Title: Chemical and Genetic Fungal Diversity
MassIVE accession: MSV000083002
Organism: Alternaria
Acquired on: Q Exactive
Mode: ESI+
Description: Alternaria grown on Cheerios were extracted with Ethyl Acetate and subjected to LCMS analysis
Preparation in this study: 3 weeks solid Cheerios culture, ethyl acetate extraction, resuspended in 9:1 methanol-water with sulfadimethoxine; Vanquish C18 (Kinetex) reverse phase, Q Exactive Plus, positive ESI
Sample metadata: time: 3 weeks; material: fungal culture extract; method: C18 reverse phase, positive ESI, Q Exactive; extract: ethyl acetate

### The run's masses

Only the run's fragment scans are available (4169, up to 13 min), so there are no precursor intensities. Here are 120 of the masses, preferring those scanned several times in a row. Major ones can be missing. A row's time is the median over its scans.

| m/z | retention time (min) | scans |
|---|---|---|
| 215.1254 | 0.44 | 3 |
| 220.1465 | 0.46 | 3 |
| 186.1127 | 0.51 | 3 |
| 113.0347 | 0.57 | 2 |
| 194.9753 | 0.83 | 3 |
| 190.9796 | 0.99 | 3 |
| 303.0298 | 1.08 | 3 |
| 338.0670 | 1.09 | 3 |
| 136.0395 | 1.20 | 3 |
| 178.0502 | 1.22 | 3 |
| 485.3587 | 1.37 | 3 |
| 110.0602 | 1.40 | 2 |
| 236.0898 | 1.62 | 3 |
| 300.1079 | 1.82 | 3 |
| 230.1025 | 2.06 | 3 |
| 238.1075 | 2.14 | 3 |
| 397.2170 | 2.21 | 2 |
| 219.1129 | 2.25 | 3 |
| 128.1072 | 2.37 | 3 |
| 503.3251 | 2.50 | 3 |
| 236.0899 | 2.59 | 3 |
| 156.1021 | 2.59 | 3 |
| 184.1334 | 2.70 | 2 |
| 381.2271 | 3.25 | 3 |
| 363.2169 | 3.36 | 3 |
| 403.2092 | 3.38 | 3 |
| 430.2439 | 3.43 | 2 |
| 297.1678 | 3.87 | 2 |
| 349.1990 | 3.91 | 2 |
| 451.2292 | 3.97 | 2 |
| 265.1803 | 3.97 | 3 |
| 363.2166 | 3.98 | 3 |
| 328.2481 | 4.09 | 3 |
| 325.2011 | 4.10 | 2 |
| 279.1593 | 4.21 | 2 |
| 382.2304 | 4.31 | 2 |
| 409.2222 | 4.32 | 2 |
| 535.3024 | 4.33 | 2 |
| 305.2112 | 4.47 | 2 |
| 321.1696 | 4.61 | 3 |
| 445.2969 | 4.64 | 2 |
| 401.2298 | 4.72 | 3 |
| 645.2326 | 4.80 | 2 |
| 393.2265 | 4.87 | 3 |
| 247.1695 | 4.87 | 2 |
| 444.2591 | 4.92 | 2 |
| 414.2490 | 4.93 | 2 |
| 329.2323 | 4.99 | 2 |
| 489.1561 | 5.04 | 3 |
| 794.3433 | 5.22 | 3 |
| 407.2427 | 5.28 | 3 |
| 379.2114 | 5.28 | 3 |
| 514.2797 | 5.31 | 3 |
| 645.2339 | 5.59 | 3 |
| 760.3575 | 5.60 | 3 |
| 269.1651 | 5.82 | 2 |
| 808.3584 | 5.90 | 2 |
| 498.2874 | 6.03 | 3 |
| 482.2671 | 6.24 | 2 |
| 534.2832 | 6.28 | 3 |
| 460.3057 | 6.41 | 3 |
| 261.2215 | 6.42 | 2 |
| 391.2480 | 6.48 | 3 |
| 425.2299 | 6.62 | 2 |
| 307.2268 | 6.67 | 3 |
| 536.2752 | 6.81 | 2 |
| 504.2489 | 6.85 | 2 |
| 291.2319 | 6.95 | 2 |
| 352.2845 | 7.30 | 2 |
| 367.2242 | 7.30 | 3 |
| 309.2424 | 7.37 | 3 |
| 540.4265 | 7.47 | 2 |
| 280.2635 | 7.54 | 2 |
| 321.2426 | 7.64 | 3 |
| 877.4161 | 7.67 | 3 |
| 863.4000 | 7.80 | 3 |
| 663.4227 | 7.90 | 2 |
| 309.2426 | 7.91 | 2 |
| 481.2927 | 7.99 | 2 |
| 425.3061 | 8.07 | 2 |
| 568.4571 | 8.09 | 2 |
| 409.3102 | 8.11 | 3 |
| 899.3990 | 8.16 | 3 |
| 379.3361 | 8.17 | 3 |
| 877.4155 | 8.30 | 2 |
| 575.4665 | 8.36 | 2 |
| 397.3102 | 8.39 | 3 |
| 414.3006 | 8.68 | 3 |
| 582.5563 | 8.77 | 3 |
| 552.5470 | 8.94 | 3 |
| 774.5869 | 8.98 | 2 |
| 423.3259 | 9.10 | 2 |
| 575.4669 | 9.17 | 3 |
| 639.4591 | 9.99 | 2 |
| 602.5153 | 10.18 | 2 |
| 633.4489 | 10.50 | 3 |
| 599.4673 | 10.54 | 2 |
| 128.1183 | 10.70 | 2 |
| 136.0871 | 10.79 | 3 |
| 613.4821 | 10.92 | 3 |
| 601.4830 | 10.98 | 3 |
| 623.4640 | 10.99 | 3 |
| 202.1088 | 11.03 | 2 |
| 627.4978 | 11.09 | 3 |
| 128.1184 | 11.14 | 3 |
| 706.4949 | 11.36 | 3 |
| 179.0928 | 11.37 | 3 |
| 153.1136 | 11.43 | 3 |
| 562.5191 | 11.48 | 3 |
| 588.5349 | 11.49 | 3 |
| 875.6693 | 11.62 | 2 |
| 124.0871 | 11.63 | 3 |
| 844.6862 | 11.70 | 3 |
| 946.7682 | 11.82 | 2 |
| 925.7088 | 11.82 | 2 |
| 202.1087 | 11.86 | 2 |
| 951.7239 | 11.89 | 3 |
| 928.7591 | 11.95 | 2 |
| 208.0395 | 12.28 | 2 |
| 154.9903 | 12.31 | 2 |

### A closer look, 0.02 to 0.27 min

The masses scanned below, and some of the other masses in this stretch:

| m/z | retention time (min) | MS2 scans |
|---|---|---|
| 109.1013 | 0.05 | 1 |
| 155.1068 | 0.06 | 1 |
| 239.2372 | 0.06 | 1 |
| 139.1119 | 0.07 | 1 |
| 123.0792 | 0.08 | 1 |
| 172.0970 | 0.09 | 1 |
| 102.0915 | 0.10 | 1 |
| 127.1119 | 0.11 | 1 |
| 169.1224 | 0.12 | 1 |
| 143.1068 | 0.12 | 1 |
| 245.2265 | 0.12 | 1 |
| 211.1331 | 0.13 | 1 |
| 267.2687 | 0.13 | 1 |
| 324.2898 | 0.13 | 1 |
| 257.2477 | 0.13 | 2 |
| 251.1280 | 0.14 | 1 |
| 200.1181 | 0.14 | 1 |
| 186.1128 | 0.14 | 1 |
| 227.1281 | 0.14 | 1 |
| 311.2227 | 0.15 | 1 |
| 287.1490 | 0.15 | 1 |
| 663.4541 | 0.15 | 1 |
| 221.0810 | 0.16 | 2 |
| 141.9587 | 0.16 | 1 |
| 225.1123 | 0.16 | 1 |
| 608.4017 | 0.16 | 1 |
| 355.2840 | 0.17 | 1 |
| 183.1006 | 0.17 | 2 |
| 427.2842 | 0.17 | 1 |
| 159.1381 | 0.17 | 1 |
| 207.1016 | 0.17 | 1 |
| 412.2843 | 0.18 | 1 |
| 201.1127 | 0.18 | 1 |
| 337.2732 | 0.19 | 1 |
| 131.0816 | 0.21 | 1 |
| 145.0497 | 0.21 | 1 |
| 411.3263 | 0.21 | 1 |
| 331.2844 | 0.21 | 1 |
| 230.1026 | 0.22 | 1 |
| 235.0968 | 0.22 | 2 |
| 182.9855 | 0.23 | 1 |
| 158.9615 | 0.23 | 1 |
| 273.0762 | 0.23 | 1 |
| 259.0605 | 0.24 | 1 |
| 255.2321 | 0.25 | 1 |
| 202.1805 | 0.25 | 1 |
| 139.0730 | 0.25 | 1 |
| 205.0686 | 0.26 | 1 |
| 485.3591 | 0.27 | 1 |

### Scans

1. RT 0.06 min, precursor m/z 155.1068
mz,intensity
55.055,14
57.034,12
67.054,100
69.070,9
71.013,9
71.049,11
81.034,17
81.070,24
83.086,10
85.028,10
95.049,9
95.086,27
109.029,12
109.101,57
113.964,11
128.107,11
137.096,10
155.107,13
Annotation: Likely formula C9H14O2 ([M+H]+, ion C9H15O2+). Estimated probability 0.83.
Fragment ions:
- m/z 55.055 C4H7+
- m/z 57.034 C3H5O+ loss of C6H10O
- m/z 67.054 C5H7+ loss of C4H8O2
- m/z 69.070 C5H9+ loss of C4H6O2
- m/z 71.013 C3H3O2+ loss of C6H12
- m/z 71.049 C4H7O+ loss of C5H8O
- m/z 81.034 C5H5O+ loss of C4H10O
- m/z 81.070 C6H9+ loss of C3H6O2
- m/z 83.086 C6H11+ loss of C3H4O2
- m/z 85.028 C4H5O2+ loss of C5H10
- m/z 95.049 C6H7O+ loss of C3H8O
- m/z 95.086 C7H11+ loss of C2H4O2
- m/z 109.101 C8H13+ loss of CH2O2
- m/z 137.096 C9H13O+ loss of H2O
- m/z 155.107 precursor

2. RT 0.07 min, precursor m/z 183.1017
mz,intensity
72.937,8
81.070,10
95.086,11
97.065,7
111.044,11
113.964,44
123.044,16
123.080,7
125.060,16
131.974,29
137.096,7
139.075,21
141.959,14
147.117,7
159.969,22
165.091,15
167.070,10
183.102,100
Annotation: Likely formula C10H14O3 ([M+H]+, ion C10H15O3+). Estimated probability 0.79.
Possible structures for C10H14O3 [M+H]+ (probability):
- Ramulosin, CC1CC2CCCC(O)=C2C(=O)O1: 0.10
- not listed: 0.90
Fragment ions:
- m/z 81.070 C6H9+
- m/z 95.086 C7H11+ loss of C3H4O3
- m/z 97.065 C6H9O+ loss of C4H6O2
- m/z 111.044 C6H7O2+ loss of C4H8O
- m/z 123.044 C7H7O2+ loss of C3H8O
- m/z 123.080 C8H11O+ loss of C2H4O2
- m/z 125.060 C7H9O2+ loss of C3H6O
- m/z 137.096 C9H13O+ loss of CH2O2
- m/z 139.075 C8H11O2+ loss of C2H4O
- m/z 165.091 C10H13O2+ loss of H2O
- m/z 167.070 C9H11O3+ loss of CH4
- m/z 183.102 precursor

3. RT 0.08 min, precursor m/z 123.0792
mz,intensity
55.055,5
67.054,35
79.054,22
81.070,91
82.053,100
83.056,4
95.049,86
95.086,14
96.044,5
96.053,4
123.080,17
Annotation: Ion formula C8H11O+; adduct and structure open. Estimated probability 0.92.
Fragment ions:
- m/z 55.055 C4H7+ loss of C4H4O
- m/z 67.054 C5H7+ loss of C3H4O
- m/z 79.054 C6H7+ loss of C2H4O
- m/z 81.070 C6H9+ loss of C2H2O
- m/z 95.049 C6H7O+ loss of C2H4
- m/z 95.086 C7H11+ loss of CO
- m/z 123.080 precursor

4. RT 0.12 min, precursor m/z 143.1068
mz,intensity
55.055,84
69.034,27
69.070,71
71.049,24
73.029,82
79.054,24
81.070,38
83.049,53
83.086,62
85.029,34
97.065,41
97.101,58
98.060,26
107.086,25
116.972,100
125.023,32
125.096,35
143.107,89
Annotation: Precursor loses H2O to 125.096, CH2O2 to 97.101, C2H6O to 97.065, C2H4O2 to 83.086. Low-mass fragments fit 125.096 C8H13O+, 98.060 C5H8NO+, 97.101 C7H13+, 97.065 C6H9O+, 85.029 C4H5O2+, 83.086 C6H11+, 83.049 C5H7O+, 81.070 C6H9+, 73.029 C3H5O2+, 71.049 C4H7O+, 69.070 C5H9+, 69.034 C4H5O+, 55.055 C4H7+.

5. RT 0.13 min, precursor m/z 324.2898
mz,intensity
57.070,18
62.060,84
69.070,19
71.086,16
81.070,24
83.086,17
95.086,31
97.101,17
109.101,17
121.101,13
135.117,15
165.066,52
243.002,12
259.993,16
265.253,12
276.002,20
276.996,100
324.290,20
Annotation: N-acylethanolamine; NAE 18:2; C20H37NO2; [M+H]+.
Fragment ions:
- m/z 57.070 C4H9+
- m/z 62.060 C2H8NO+
- m/z 69.070 C5H9+
- m/z 71.086 C5H11+
- m/z 81.070 C6H9+
- m/z 83.086 C6H11+
- m/z 95.086 C7H11+
- m/z 97.101 C7H13+
- m/z 109.101 C8H13+
- m/z 135.117 C10H15+
- m/z 265.253 C18H33O+ loss of C2H5NO
- m/z 324.290 precursor

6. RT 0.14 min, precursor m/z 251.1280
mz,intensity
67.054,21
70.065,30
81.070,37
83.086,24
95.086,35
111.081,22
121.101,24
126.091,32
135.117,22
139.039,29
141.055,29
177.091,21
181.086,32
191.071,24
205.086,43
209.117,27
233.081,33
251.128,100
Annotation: Precursor loses C2H2O to 209.117, C2H6O to 205.086. Low-mass fragments fit 141.055 C7H9O3+, 139.039 C7H7O3+, 135.117 C10H15+, 126.091 C7H12NO+, 111.081 C7H11O+, 95.086 C7H11+, 83.086 C6H11+, 81.070 C6H9+, 70.065 C4H8N+, 67.054 C5H7+. Possible markers: 70.065 (proline immonium).

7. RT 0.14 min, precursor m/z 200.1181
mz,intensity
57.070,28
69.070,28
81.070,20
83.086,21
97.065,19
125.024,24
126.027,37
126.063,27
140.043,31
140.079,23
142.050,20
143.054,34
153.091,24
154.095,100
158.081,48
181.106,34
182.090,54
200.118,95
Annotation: Low-mass fragments fit 57.070 C4H9+.

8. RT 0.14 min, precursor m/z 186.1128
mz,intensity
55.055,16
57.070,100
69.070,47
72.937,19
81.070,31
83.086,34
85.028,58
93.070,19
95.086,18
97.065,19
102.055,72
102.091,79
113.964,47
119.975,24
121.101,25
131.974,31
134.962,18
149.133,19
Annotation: Likely formula C9H15NO3 ([M+H]+, ion C9H16NO3+). Estimated probability 0.88.
Possible structures for C9H15NO3 [M+H]+ (probability):
- 2-methyl-N-(3-oxobutanoyl)butanamide, CCC(C)C(=O)NC(=O)CC(C)=O: 0.04
- N-(3-oxobutanoyl)pentanamide, CCCCC(=O)NC(=O)CC(C)=O: 0.03
- CC(=O)CC(=O)NC(=O)CC(C)C (in silico): 0.03
- not listed: 0.90
Fragment ions:
- m/z 55.055 C4H7+
- m/z 57.070 C4H9+
- m/z 69.070 C5H9+
- m/z 81.070 C6H9+
- m/z 83.086 C6H11+
- m/z 85.028 C4H5O2+
- m/z 93.070 C7H9+ loss of C2H7NO3
- m/z 95.086 C7H11+ loss of C2H5NO3
- m/z 97.065 C6H9O+ loss of C3H7NO2
- m/z 102.055 C4H8NO2+ loss of C5H8O
- m/z 102.091 C5H12NO+ loss of C4H4O2

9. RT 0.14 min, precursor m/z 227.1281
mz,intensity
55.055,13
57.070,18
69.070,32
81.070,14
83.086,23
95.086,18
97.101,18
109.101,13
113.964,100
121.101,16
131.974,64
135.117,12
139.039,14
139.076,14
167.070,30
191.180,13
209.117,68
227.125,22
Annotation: Likely formula C12H18O4 ([M+H]+, ion C12H19O4+). Estimated probability 0.76.
Fragment ions:
- m/z 55.055 C4H7+
- m/z 57.070 C4H9+
- m/z 69.070 C5H9+
- m/z 81.070 C6H9+
- m/z 83.086 C6H11+
- m/z 95.086 C7H11+
- m/z 97.101 C7H13+
- m/z 109.101 C8H13+
- m/z 135.117 C10H15+ loss of C2H4O4
- m/z 139.039 C7H7O3+ loss of C5H12O
- m/z 139.076 C8H11O2+ loss of C4H8O2
- m/z 167.070 C9H11O3+ loss of C3H8O
- m/z 209.117 C12H17O3+ loss of H2O
- m/z 227.125 precursor

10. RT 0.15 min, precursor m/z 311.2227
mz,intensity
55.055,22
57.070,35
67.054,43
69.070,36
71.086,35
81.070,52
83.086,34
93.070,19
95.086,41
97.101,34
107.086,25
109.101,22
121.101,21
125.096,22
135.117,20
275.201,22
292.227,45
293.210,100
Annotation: Ion formula C18H31O4+; adduct and structure open. Estimated probability 1.00.
Fragment ions:
- m/z 55.055 C4H7+
- m/z 57.070 C4H9+
- m/z 67.054 C5H7+
- m/z 69.070 C5H9+
- m/z 71.086 C5H11+
- m/z 81.070 C6H9+
- m/z 83.086 C6H11+
- m/z 93.070 C7H9+
- m/z 95.086 C7H11+
- m/z 97.101 C7H13+
- m/z 107.086 C8H11+
- m/z 109.101 C8H13+
- m/z 125.096 C8H13O+
- m/z 135.117 C10H15+
- m/z 275.201 C18H27O2+ loss of 2 H2O

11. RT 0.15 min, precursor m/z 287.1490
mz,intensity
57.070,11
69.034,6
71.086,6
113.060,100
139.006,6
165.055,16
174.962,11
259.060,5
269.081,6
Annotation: [M+H]+ of C14H22O6; best candidate, uncertain: C=C(C)C(=O)OCCOCCOCCOC(=O)C(=C)C. Estimated probability 0.56.
Possible structures for C14H22O6 [M+H]+ (probability):
- C=C(C)C(=O)OCCOCCOCCOC(=O)C(=C)C: 0.56
- not listed: 0.44
Fragment ions:
- m/z 57.070 C4H9+
- m/z 69.034 C4H5O+
- m/z 71.086 C5H11+
- m/z 113.060 C6H9O2+

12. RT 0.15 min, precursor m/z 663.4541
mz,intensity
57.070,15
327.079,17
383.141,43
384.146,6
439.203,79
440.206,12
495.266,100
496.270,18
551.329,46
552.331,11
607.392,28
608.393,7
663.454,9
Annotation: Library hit: Tris(2,4-di-tert-butylphenyl)phosphate; C42H63O4P; [M+H]+; c1(C(C)(C)C)cc(C(C)(C)C)ccc1OP(=O)(Oc1ccc(C(C)(C)C)cc1C(C)(C)C)Oc1ccc(C(C)(C)C)cc1C(C)(C)C. Class: Organic acids and derivatives / Organic phosphoric acids and derivatives.
Fragment ions:
- m/z 327.079 C18H16O4P+
- m/z 383.141 C22H24O4P+
- m/z 439.203 C26H32O4P+
- m/z 495.266 C30H40O4P+
- m/z 551.329 C34H48O4P+
- m/z 607.392 C38H56O4P+ loss of C4H8
- m/z 663.454 precursor

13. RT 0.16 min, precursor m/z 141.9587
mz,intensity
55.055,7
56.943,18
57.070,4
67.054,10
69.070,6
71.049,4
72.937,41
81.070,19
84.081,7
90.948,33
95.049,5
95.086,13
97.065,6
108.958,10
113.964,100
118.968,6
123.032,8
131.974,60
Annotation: Likely inorganic or metal-containing ion. Estimated probability 0.80.

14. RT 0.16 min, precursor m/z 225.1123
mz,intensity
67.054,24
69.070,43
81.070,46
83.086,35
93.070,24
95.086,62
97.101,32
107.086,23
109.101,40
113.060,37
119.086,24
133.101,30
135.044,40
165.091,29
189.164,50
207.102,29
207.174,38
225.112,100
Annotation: Ion formula C12H17O4+; adduct and structure open. Estimated probability 0.94.
Fragment ions:
- m/z 67.054 C5H7+
- m/z 69.070 C5H9+
- m/z 81.070 C6H9+
- m/z 83.086 C6H11+
- m/z 93.070 C7H9+
- m/z 95.086 C7H11+
- m/z 97.101 C7H13+
- m/z 107.086 C8H11+
- m/z 109.101 C8H13+
- m/z 113.060 C6H9O2+
- m/z 119.086 C9H11+
- m/z 133.101 C10H13+ loss of C2H4O4
- m/z 135.044 C8H7O2+ loss of C4H10O2
- m/z 165.091 C10H13O2+ loss of C2H4O2
- m/z 207.102 C12H15O3+ loss of H2O
- m/z 225.112 precursor

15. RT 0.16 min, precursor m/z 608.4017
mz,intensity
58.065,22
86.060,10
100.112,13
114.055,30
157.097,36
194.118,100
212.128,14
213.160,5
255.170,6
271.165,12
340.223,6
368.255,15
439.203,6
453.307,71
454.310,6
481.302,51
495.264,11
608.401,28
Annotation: Likely formula C31H53N5O7 ([M+H]+, ion C31H54N5O7+). Estimated probability 0.98. Class: Peptidomimetics.
Possible structures for C31H53N5O7 [M+H]+ (probability):
- CCC(C)C1NC(=O)C2CCCN2C(=O)C(C(C)CC)OC(=O)CCNC(=O)C(C)N(C)C(=O)C(C(C)CC)N(C)C1=O: 0.07
- CCC(C)C1N=C(O)C2CCCN2C(=O)C(CC(C)C)OC(=O)CCN=C(O)C(C)N(C)C(=O)C(C(C)CC)N(C)C1=O: 0.06
- not listed: 0.87
Fragment ions:
- m/z 58.065 C3H8N+
- m/z 86.060 C4H8NO+
- m/z 100.112 C6H14N+
- m/z 114.055 C5H8NO2+
- m/z 157.097 C7H13N2O2+
- m/z 194.118 C11H16NO2+
- m/z 212.128 C11H18NO3+
- m/z 213.160 C11H21N2O2+
- m/z 255.170 C13H23N2O3+
- m/z 271.165 C13H23N2O4+
- m/z 340.223 C17H30N3O4+
- m/z 368.255 C19H34N3O4+
- m/z 453.307 C23H41N4O5+
- m/z 481.302 C24H41N4O6+
- m/z 608.401 precursor

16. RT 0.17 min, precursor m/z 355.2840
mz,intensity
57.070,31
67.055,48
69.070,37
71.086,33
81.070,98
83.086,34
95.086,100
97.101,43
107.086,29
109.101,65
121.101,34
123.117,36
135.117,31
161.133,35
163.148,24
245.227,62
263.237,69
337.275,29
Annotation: Likely formula C21H38O4 ([M+H]+, ion C21H39O4+). Estimated probability 0.97.
Fragment ions:
- m/z 57.070 C4H9+
- m/z 67.055 C5H7+
- m/z 69.070 C5H9+
- m/z 71.086 C5H11+
- m/z 81.070 C6H9+
- m/z 83.086 C6H11+
- m/z 95.086 C7H11+
- m/z 97.101 C7H13+
- m/z 107.086 C8H11+
- m/z 109.101 C8H13+
- m/z 123.117 C9H15+
- m/z 135.117 C10H15+
- m/z 161.133 C12H17+
- m/z 163.148 C12H19+
- m/z 245.227 C18H29+
- m/z 263.237 C18H31O+ loss of C3H8O3
- m/z 337.275 C21H37O3+ loss of H2O

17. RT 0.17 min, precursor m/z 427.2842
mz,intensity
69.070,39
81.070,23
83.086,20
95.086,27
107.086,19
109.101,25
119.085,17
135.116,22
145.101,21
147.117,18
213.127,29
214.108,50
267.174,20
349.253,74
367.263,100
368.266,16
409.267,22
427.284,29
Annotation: Ion formula C27H39O4+; adduct and structure open. Estimated probability 0.99.
Fragment ions:
- m/z 69.070 C5H9+
- m/z 81.070 C6H9+
- m/z 83.086 C6H11+
- m/z 95.086 C7H11+
- m/z 107.086 C8H11+
- m/z 109.101 C8H13+
- m/z 119.085 C9H11+
- m/z 135.116 C10H15+
- m/z 145.101 C11H13+
- m/z 147.117 C11H15+
- m/z 213.127 C15H17O+
- m/z 267.174 C19H23O+
- m/z 349.253 C25H33O+ loss of C2H6O3
- m/z 367.263 C25H35O2+ loss of C2H4O2
- m/z 427.284 precursor

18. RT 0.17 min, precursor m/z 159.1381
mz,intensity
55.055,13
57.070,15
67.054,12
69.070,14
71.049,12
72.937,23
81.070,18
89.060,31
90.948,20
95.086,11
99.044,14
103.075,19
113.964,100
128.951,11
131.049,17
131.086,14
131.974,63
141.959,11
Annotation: Likely formula C9H18O2 ([M+H]+, ion C9H19O2+). Some main peaks are unassigned, so the spectrum may be mixed.

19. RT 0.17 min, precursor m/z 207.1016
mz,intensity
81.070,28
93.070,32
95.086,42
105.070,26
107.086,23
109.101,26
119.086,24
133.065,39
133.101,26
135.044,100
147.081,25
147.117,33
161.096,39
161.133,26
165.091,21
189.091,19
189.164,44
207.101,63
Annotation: Precursor loses C2H2O to 165.091, CH2O2 to 161.096, C2H4O2 to 147.081, C2H2O3 to 133.101. Low-mass fragments fit 165.091 C10H13O2+, 147.117 C11H15+, 133.101 C10H13+, 119.086 C9H11+, 109.101 C8H13+, 107.086 C8H11+, 105.070 C8H9+, 95.086 C7H11+, 93.070 C7H9+, 81.070 C6H9+.

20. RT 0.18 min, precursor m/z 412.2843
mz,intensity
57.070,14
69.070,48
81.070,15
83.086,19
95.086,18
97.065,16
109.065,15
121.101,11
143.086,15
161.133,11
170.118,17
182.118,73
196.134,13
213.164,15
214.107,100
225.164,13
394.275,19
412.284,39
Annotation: Ion formula C26H38NO3+; adduct and structure open. Estimated probability 0.99. Class: Prenol lipids.
Fragment ions:
- m/z 57.070 C4H9+
- m/z 69.070 C5H9+
- m/z 81.070 C6H9+
- m/z 83.086 C6H11+
- m/z 95.086 C7H11+
- m/z 97.065 C6H9O+
- m/z 109.065 C7H9O+
- m/z 143.086 C11H11+
- m/z 161.133 C12H17+
- m/z 170.118 C9H16NO2+
- m/z 182.118 C10H16NO2+
- m/z 213.164 C16H21+
- m/z 225.164 C17H21+
- m/z 394.275 C26H36NO2+ loss of H2O
- m/z 412.284 precursor

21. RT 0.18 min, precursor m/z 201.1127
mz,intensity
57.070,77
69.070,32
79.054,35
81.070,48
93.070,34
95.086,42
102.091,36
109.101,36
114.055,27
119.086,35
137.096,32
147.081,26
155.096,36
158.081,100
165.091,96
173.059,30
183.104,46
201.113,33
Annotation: Likely formula C10H16O4 ([M+H]+, ion C10H17O4+). Estimated probability 0.86.
Fragment ions:
- m/z 57.070 C4H9+
- m/z 69.070 C5H9+
- m/z 79.054 C6H7+
- m/z 81.070 C6H9+
- m/z 93.070 C7H9+
- m/z 95.086 C7H11+
- m/z 109.101 C8H13+ loss of C2H4O4
- m/z 119.086 C9H11+
- m/z 137.096 C9H13O+ loss of CH2O2 + H2O
- m/z 147.081 C10H11O+ loss of 3 H2O
- m/z 165.091 C10H13O2+ loss of 2 H2O
- m/z 201.113 precursor

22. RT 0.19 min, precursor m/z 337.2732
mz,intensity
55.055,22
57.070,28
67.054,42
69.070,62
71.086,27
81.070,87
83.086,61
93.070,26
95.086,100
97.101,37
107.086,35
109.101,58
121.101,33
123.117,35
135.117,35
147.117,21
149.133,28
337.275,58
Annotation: Ion formula C21H37O3+; adduct and structure open. Estimated probability 1.00.
Fragment ions:
- m/z 55.055 C4H7+
- m/z 57.070 C4H9+
- m/z 67.054 C5H7+
- m/z 69.070 C5H9+
- m/z 71.086 C5H11+
- m/z 81.070 C6H9+
- m/z 83.086 C6H11+
- m/z 93.070 C7H9+
- m/z 95.086 C7H11+
- m/z 97.101 C7H13+
- m/z 107.086 C8H11+
- m/z 109.101 C8H13+
- m/z 123.117 C9H15+
- m/z 135.117 C10H15+
- m/z 147.117 C11H15+
- m/z 149.133 C11H17+
- m/z 337.275 precursor

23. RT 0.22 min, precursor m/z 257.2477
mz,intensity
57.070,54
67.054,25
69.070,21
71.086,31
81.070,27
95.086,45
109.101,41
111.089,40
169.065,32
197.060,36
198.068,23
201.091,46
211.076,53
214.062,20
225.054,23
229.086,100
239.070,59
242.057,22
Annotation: Best ion formula, uncertain: C16H33O2+. This scan alone may not settle the call.

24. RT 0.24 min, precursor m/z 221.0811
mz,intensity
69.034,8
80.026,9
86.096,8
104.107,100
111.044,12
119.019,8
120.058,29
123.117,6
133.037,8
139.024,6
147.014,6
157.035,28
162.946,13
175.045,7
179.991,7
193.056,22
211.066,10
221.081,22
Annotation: Ion formula C12H13O4+; adduct and structure open. This scan alone may not settle the call.

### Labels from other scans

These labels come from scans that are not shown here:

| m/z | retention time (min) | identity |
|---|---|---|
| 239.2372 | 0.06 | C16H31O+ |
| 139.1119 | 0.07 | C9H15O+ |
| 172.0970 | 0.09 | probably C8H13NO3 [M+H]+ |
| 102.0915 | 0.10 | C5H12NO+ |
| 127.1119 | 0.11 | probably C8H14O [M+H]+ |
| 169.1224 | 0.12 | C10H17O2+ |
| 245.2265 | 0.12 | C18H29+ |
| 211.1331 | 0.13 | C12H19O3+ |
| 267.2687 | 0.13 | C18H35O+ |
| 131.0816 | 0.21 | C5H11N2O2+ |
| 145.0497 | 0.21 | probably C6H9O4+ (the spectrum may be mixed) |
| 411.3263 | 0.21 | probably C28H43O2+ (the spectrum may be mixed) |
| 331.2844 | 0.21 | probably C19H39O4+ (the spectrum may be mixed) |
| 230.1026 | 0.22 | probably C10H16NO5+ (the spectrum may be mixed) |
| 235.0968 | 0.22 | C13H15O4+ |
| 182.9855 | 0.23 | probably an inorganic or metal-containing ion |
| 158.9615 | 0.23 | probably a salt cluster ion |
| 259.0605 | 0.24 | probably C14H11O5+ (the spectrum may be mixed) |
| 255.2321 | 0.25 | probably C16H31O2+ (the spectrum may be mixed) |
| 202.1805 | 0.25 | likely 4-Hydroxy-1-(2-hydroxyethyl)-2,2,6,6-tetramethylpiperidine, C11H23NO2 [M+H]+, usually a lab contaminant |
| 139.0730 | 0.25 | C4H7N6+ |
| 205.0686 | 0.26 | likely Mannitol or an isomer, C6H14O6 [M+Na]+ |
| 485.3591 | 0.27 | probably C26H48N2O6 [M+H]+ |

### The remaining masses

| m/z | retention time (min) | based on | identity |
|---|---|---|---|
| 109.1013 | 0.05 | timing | probably [M+H-H2O]+ of the molecule that gives 127.1119 (C8H14O) |
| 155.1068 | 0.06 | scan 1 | probably C9H14O2 [M+H]+ |
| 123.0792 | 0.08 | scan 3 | C8H11O+ |
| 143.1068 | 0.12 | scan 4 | unassigned |
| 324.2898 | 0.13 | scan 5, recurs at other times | NAE 18:2, C20H37NO2 [M+H]+ (perhaps background, or a peak's tail) |
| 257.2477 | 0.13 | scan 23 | tentatively C16H33O2+ |
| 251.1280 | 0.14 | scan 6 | unassigned |
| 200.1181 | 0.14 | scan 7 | unassigned |
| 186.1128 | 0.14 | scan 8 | probably C9H15NO3 [M+H]+ |
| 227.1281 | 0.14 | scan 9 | probably C12H18O4 [M+H]+ |
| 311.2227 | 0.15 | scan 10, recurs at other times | C18H31O4+ (perhaps background, or a peak's tail) |
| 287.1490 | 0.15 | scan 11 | tentatively C=C(C)C(=O)OCCOCCOCCOC(=O)C(=C)C, C14H22O6 [M+H]+, usually a lab contaminant |
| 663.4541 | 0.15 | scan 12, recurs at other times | putatively Tris(2,4-di-tert-butylphenyl)phosphate, C42H63O4P [M+H]+, usually a lab contaminant (perhaps background, or a peak's tail) |
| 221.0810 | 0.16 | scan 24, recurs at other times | probably C12H13O4+ (perhaps background, or a peak's tail) |
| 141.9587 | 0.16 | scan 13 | probably an inorganic or metal-containing ion |
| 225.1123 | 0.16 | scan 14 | C12H17O4+ |
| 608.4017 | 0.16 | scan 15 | probably C31H53N5O7 [M+H]+ |
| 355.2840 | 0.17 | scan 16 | probably C21H38O4 [M+H]+ |
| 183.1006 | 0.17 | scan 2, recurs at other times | probably C10H14O3 [M+H]+ (perhaps background, or a peak's tail) |
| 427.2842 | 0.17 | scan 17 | C27H39O4+ |
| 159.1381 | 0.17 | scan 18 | probably C9H18O2 [M+H]+ (the spectrum may be mixed) |
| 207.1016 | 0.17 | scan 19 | unassigned |
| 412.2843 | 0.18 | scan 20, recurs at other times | C26H38NO3+ (perhaps background, or a peak's tail) |
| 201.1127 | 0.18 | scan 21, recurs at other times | probably C10H16O4 [M+H]+ (perhaps background, or a peak's tail) |
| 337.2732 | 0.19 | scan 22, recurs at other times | C21H37O3+ (perhaps background, or a peak's tail) |
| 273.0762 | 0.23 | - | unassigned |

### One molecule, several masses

- At 0.11 min, 2 masses probably come from one molecule, C8H14O: 127.1119 [M+H]+ and 109.1013 [M+H-H2O]+.